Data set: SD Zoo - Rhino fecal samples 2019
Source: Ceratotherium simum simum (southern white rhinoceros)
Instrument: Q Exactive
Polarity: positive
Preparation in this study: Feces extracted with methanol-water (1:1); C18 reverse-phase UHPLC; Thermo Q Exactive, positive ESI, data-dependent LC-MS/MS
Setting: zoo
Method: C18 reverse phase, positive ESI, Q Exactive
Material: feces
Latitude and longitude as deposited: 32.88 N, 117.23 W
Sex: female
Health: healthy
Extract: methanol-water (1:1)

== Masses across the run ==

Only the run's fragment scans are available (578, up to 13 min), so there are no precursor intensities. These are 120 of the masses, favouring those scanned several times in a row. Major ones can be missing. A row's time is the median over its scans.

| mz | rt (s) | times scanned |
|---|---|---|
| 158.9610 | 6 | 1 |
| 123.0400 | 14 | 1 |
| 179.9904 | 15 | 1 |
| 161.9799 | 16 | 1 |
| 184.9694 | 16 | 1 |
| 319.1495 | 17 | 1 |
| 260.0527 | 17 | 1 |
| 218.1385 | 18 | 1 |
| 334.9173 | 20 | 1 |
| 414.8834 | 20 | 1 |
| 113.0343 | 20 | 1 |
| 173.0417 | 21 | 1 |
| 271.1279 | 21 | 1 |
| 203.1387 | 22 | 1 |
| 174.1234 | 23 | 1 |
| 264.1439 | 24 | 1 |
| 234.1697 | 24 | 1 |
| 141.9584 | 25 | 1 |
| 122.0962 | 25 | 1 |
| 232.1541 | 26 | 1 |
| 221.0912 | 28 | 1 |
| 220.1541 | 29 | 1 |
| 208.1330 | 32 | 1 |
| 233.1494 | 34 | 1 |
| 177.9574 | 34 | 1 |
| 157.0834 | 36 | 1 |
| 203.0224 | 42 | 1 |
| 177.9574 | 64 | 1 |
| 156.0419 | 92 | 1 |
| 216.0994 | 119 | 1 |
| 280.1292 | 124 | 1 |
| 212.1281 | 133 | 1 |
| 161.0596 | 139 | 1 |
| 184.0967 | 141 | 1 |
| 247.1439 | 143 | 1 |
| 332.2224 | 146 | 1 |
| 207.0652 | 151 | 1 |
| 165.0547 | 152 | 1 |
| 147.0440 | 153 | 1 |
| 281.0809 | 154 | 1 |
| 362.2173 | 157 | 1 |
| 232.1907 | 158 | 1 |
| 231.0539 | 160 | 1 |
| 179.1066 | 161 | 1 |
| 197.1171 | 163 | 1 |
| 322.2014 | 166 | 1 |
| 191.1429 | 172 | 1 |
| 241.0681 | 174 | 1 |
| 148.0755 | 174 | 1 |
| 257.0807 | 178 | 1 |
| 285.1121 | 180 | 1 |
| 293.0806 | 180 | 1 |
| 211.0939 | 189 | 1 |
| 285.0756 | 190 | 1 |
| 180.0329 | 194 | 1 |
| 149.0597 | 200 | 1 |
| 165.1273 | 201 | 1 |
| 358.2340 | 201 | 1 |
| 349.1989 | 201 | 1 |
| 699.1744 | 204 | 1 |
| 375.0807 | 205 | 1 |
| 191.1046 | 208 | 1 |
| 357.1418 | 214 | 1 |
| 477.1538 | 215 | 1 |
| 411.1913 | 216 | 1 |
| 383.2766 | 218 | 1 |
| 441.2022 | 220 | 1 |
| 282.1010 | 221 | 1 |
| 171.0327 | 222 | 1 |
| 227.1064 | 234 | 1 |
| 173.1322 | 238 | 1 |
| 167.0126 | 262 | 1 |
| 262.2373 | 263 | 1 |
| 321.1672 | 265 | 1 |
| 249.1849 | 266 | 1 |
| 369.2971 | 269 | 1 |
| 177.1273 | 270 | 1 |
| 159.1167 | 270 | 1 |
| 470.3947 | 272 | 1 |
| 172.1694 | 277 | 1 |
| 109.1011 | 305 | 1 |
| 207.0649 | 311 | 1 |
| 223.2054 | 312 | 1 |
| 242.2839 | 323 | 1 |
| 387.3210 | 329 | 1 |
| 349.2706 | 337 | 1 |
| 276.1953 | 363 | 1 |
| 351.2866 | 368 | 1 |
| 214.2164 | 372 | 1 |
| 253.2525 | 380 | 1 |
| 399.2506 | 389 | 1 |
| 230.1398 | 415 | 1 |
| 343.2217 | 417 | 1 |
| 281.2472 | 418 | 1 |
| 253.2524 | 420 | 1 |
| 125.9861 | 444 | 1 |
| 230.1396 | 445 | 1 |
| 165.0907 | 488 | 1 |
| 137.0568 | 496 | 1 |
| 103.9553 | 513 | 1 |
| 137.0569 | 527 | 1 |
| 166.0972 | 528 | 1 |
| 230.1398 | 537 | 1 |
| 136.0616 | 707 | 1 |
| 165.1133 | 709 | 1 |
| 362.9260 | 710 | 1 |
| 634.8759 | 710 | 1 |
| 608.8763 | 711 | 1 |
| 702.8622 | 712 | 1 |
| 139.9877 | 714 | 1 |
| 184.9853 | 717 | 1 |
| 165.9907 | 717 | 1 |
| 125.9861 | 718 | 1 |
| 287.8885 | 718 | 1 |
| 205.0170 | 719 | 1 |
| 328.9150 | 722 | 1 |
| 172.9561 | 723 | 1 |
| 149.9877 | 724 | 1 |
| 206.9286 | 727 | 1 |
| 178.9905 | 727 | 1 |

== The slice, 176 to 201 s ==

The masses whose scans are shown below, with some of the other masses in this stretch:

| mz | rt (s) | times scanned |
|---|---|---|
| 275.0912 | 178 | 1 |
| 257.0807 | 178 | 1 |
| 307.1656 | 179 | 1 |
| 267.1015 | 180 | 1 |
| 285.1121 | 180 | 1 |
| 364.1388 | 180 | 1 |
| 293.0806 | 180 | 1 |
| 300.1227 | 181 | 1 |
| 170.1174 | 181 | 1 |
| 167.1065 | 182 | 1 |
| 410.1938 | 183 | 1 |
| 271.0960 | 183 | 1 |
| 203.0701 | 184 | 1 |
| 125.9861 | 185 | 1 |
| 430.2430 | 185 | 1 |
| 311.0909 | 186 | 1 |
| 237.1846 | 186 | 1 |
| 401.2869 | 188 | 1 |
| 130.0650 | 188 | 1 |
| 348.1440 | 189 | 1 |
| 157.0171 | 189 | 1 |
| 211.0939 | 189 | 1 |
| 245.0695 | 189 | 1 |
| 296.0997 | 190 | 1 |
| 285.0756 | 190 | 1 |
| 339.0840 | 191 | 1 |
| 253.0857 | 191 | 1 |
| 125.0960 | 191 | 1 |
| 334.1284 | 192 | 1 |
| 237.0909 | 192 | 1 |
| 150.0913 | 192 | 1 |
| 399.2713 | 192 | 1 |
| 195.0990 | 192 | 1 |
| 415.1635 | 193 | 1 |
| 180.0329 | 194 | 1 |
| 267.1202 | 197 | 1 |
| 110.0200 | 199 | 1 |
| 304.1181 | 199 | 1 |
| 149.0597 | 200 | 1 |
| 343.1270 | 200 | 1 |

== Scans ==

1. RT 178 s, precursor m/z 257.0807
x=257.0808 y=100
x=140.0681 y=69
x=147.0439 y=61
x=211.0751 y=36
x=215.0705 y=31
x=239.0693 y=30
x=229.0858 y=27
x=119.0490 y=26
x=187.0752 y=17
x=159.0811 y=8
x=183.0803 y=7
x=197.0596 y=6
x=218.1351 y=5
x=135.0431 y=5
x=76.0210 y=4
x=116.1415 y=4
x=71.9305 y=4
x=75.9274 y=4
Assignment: Composition C15H13O4+; not identified further. Confidence 1.00.
Peak assignments:
119.0490 C8H7O+
135.0431 C8H7O2+
147.0439 C9H7O2+
159.0811 C11H11O+
183.0803 C13H11O+
187.0752 C12H11O2+
197.0596 C13H9O2+
211.0751 C14H11O2+
215.0705 C13H11O3+
229.0858 C14H13O3+
239.0693 C15H11O3+
257.0808 C15H13O4+ precursor

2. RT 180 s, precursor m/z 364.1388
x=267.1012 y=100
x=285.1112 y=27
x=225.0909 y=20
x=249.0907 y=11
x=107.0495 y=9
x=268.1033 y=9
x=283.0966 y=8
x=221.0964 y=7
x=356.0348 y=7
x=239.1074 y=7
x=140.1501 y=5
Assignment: Composition C18H22NO7+; not identified further. A better scan would help confirm this. Confidence 0.93.
Peak assignments:
107.0495 C7H7O+
221.0964 C16H13O+
225.0909 C15H13O2+
239.1074 C16H15O2+
249.0907 C17H13O2+
267.1012 C17H15O3+
283.0966 C17H15O4+
285.1112 C17H17O4+

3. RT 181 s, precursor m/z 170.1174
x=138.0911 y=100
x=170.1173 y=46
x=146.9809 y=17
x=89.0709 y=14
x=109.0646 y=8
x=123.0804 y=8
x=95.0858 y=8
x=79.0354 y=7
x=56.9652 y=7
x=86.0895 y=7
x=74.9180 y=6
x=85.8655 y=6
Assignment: Likely formula C9H15NO2 ([M+H]+, ion C9H16NO2+). Confidence 0.88.
Peak assignments:
95.0858 C7H11+
109.0646 C7H9O+
123.0804 C8H11O+
138.0911 C8H12NO+
170.1173 C9H16NO2+ precursor

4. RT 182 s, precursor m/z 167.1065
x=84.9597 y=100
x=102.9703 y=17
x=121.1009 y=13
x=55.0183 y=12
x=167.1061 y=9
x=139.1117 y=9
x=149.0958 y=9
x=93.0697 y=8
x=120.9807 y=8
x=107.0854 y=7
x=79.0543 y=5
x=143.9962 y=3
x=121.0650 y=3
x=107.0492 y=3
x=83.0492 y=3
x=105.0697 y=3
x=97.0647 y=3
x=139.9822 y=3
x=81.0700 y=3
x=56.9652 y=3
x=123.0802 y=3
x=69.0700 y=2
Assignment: Composition C10H15O2+; not identified further. Much of the strong signal is not assigned to this ion.

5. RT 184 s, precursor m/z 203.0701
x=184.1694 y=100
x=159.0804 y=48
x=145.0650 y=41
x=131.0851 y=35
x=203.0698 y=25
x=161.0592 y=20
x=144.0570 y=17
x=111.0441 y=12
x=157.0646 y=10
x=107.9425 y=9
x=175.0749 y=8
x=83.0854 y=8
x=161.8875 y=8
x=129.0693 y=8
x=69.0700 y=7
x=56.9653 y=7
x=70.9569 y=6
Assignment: Composition C12H11O3+; not identified further. Confidence 0.99.
Peak assignments:
111.0441 C6H7O2+
129.0693 C10H9+
131.0851 C10H11+
144.0570 C10H8O+•
145.0650 C10H9O+
157.0646 C11H9O+
159.0804 C11H11O+
161.0592 C10H9O2+
175.0749 C11H11O2+
203.0698 C12H11O3+ precursor

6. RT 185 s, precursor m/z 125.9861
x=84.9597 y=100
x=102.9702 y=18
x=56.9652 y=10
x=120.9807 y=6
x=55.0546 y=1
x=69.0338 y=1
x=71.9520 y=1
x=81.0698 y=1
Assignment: Probably not a sample metabolite as such: calcium adduct ion, CaC3H4NO2+. Confidence 0.65.

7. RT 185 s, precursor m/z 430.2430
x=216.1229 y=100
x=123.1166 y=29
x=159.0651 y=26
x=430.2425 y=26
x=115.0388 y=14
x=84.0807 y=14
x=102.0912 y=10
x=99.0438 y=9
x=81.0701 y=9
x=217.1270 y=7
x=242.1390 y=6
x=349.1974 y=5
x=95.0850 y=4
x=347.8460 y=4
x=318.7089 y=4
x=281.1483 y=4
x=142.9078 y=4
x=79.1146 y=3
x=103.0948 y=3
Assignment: [M+H]+ of C21H35NO8, probably COC(=O)CCC(=O)OCCN1C(C)(C)CC(OC(=O)CCC(=O)OC)CC1(C)C. Confidence 0.77.
Candidates for C21H35NO8 [M+H]+, with the chance of each:
COC(=O)CCC(=O)OCCN1C(C)(C)CC(OC(=O)CCC(=O)OC)CC1(C)C (77%)
not listed (23%)
Peak assignments:
81.0701 C6H9+
84.0807 C5H10N+ tetrahydropyridinium (piperidine type)
95.0850 C7H11+
99.0438 C5H7O2+
102.0912 C5H12NO+
115.0388 C5H7O3+
123.1166 C9H15+
159.0651 C7H11O4+
216.1229 C10H18NO4+
242.1390 C12H20NO4+
430.2425 C21H36NO8+ precursor

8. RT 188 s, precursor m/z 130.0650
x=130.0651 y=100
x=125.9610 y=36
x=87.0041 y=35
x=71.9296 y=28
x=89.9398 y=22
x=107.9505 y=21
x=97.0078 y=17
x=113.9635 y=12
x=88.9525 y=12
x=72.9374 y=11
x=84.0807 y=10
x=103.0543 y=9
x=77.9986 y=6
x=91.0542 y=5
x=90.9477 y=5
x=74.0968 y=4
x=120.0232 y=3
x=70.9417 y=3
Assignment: Tentative composition C9H8N+. Much of the strong signal is not assigned to this ion.

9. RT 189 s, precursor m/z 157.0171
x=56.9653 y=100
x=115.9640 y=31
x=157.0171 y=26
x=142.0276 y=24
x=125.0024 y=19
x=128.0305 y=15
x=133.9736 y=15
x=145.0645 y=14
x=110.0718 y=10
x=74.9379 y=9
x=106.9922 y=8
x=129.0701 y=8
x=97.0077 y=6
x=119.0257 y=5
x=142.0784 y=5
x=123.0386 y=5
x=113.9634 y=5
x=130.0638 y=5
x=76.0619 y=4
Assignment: Reads as inorganic or metal-containing ion. A better scan would help confirm this. Confidence 0.78.

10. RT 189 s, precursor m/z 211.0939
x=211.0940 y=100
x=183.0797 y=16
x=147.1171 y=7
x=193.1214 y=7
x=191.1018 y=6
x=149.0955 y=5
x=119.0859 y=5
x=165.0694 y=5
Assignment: Composition C9H16NaO4+; not identified further. A better scan would help confirm this.

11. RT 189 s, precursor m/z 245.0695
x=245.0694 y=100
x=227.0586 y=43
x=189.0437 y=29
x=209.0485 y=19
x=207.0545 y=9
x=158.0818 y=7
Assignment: Reads as metal adduct ion. Confidence 0.66.

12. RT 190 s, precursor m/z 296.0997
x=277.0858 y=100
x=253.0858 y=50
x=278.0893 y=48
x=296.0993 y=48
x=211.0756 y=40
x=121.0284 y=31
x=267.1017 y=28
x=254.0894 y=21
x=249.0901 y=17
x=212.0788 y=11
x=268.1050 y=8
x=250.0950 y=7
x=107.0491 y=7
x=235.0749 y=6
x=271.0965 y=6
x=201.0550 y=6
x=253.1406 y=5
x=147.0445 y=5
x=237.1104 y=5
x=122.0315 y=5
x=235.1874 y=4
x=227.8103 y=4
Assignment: Tentative composition C18H15O4+. What was isolated is the M+1 isotope of that ion. Confidence 0.89.

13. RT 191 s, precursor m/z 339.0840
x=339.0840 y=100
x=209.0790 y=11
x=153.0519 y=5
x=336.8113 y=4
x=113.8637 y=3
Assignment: Tentative composition C17H16NaO6+.

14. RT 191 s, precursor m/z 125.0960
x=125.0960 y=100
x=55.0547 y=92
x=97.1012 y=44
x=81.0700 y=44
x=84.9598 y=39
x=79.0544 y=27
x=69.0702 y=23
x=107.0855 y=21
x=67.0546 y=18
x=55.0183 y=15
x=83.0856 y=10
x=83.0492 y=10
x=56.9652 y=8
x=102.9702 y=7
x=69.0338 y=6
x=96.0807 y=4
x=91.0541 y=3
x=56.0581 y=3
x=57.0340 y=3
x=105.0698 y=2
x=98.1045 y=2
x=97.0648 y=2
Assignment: Likely formula C8H12O ([M+H]+, ion C8H13O+). Confidence 0.79.
Peak assignments:
55.0183 C3H3O+
55.0547 C4H7+
67.0546 C5H7+
69.0338 C4H5O+
69.0702 C5H9+
79.0544 C6H7+
81.0700 C6H9+
83.0492 C5H7O+
83.0856 C6H11+
97.1012 C7H13+
107.0855 C8H11+
125.0960 C8H13O+ precursor

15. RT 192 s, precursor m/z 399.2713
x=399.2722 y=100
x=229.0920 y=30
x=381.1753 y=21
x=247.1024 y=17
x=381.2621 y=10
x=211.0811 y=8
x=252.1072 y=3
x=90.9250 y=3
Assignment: Tentative composition C20H40NaO6+.

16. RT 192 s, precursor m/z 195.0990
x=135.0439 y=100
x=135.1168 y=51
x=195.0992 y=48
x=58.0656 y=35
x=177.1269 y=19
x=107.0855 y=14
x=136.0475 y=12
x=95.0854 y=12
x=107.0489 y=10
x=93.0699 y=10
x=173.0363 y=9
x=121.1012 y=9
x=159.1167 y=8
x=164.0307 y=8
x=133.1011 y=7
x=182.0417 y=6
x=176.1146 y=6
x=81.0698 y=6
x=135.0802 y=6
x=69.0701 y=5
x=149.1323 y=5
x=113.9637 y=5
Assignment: Tentative composition C9H16NaO3+. This spectrum alone may not be enough to confirm it.

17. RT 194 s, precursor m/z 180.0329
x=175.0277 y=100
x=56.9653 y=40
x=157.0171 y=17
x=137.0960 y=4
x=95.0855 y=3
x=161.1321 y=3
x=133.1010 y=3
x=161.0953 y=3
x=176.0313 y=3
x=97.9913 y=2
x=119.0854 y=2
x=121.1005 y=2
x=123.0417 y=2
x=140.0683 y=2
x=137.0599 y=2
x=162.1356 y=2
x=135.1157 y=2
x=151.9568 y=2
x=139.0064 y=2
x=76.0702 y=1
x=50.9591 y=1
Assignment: Probably not a sample metabolite as such: calcium adduct ion, CaC7H10NO2+. Confidence 0.60.

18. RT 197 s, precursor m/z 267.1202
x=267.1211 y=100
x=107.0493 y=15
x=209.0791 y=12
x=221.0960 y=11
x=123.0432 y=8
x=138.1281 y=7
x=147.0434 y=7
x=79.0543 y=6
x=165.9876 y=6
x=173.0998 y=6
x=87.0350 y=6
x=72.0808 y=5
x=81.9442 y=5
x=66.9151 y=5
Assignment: Tentative composition C12H20NaO5+. This ion alone may not settle the call.

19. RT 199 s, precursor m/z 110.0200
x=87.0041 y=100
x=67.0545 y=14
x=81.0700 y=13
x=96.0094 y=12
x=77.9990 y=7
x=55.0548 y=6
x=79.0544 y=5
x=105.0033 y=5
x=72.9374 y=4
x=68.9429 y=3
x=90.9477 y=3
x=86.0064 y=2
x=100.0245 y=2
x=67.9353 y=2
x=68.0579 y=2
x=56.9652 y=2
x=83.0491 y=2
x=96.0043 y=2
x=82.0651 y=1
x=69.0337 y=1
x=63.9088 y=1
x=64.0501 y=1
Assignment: Reads as inorganic or metal-containing ion. A better scan would help confirm this. Confidence 0.90.

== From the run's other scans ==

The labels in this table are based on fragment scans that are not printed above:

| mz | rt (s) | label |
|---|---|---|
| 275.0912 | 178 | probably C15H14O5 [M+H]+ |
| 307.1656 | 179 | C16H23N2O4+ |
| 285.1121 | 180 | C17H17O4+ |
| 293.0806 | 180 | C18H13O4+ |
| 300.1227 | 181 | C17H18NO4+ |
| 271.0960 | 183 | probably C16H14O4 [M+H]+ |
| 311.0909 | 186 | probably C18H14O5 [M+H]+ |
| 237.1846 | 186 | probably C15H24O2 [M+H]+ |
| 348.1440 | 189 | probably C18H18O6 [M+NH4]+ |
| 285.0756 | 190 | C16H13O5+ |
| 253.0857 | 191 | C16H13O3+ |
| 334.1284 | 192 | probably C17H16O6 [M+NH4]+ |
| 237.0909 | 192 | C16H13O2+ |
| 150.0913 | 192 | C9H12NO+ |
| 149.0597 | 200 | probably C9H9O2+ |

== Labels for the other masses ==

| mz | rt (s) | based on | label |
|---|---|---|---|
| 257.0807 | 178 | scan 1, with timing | probably [M+H-H2O]+ of the molecule that gives 275.0912 (C15H14O5) |
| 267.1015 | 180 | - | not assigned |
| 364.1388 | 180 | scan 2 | probably C18H22NO7+ |
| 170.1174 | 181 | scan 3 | probably C9H15NO2 [M+H]+ |
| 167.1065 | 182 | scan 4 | probably C10H15O2+ (the spectrum may be mixed) |
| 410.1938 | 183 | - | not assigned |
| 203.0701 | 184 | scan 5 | C12H11O3+ |
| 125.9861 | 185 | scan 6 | probably a calcium adduct ion |
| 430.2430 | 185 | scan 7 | likely COC(=O)CCC(=O)OCCN1C(C)(C)CC(OC(=O)CCC(=O)OC)CC1(C)C, C21H35NO8 [M+H]+, usually a lab contaminant |
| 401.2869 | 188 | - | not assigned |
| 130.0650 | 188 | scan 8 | tentatively C9H8N+ (the spectrum may be mixed) |
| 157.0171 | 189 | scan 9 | probably an inorganic or metal-containing ion |
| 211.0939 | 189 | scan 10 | probably C9H16NaO4+ |
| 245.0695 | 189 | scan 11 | probably a metal adduct ion |
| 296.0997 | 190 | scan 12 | perhaps an isotope peak of C18H15O4+ |
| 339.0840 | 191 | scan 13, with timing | probably [M+Na]+ of the molecule that gives 334.1284 (C17H16O6) |
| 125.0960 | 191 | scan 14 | probably C8H12O [M+H]+ |
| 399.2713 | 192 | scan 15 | tentatively C20H40NaO6+ |
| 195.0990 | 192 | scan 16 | tentatively C9H16NaO3+ |
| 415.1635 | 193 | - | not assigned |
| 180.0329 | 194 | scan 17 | probably a calcium adduct ion |
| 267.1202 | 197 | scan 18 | tentatively C12H20NaO5+ |
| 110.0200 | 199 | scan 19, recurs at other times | probably an inorganic or metal-containing ion (perhaps background, or a peak's tail) |
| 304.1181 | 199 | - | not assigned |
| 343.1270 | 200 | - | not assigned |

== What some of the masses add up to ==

- At 178 s, 2 masses probably come from one molecule, C15H14O5: 275.0912 [M+H]+ and 257.0807 [M+H-H2O]+.
- At 192 s, 2 masses probably come from one molecule, C17H16O6: 334.1284 [M+NH4]+ and 339.0840 [M+Na]+.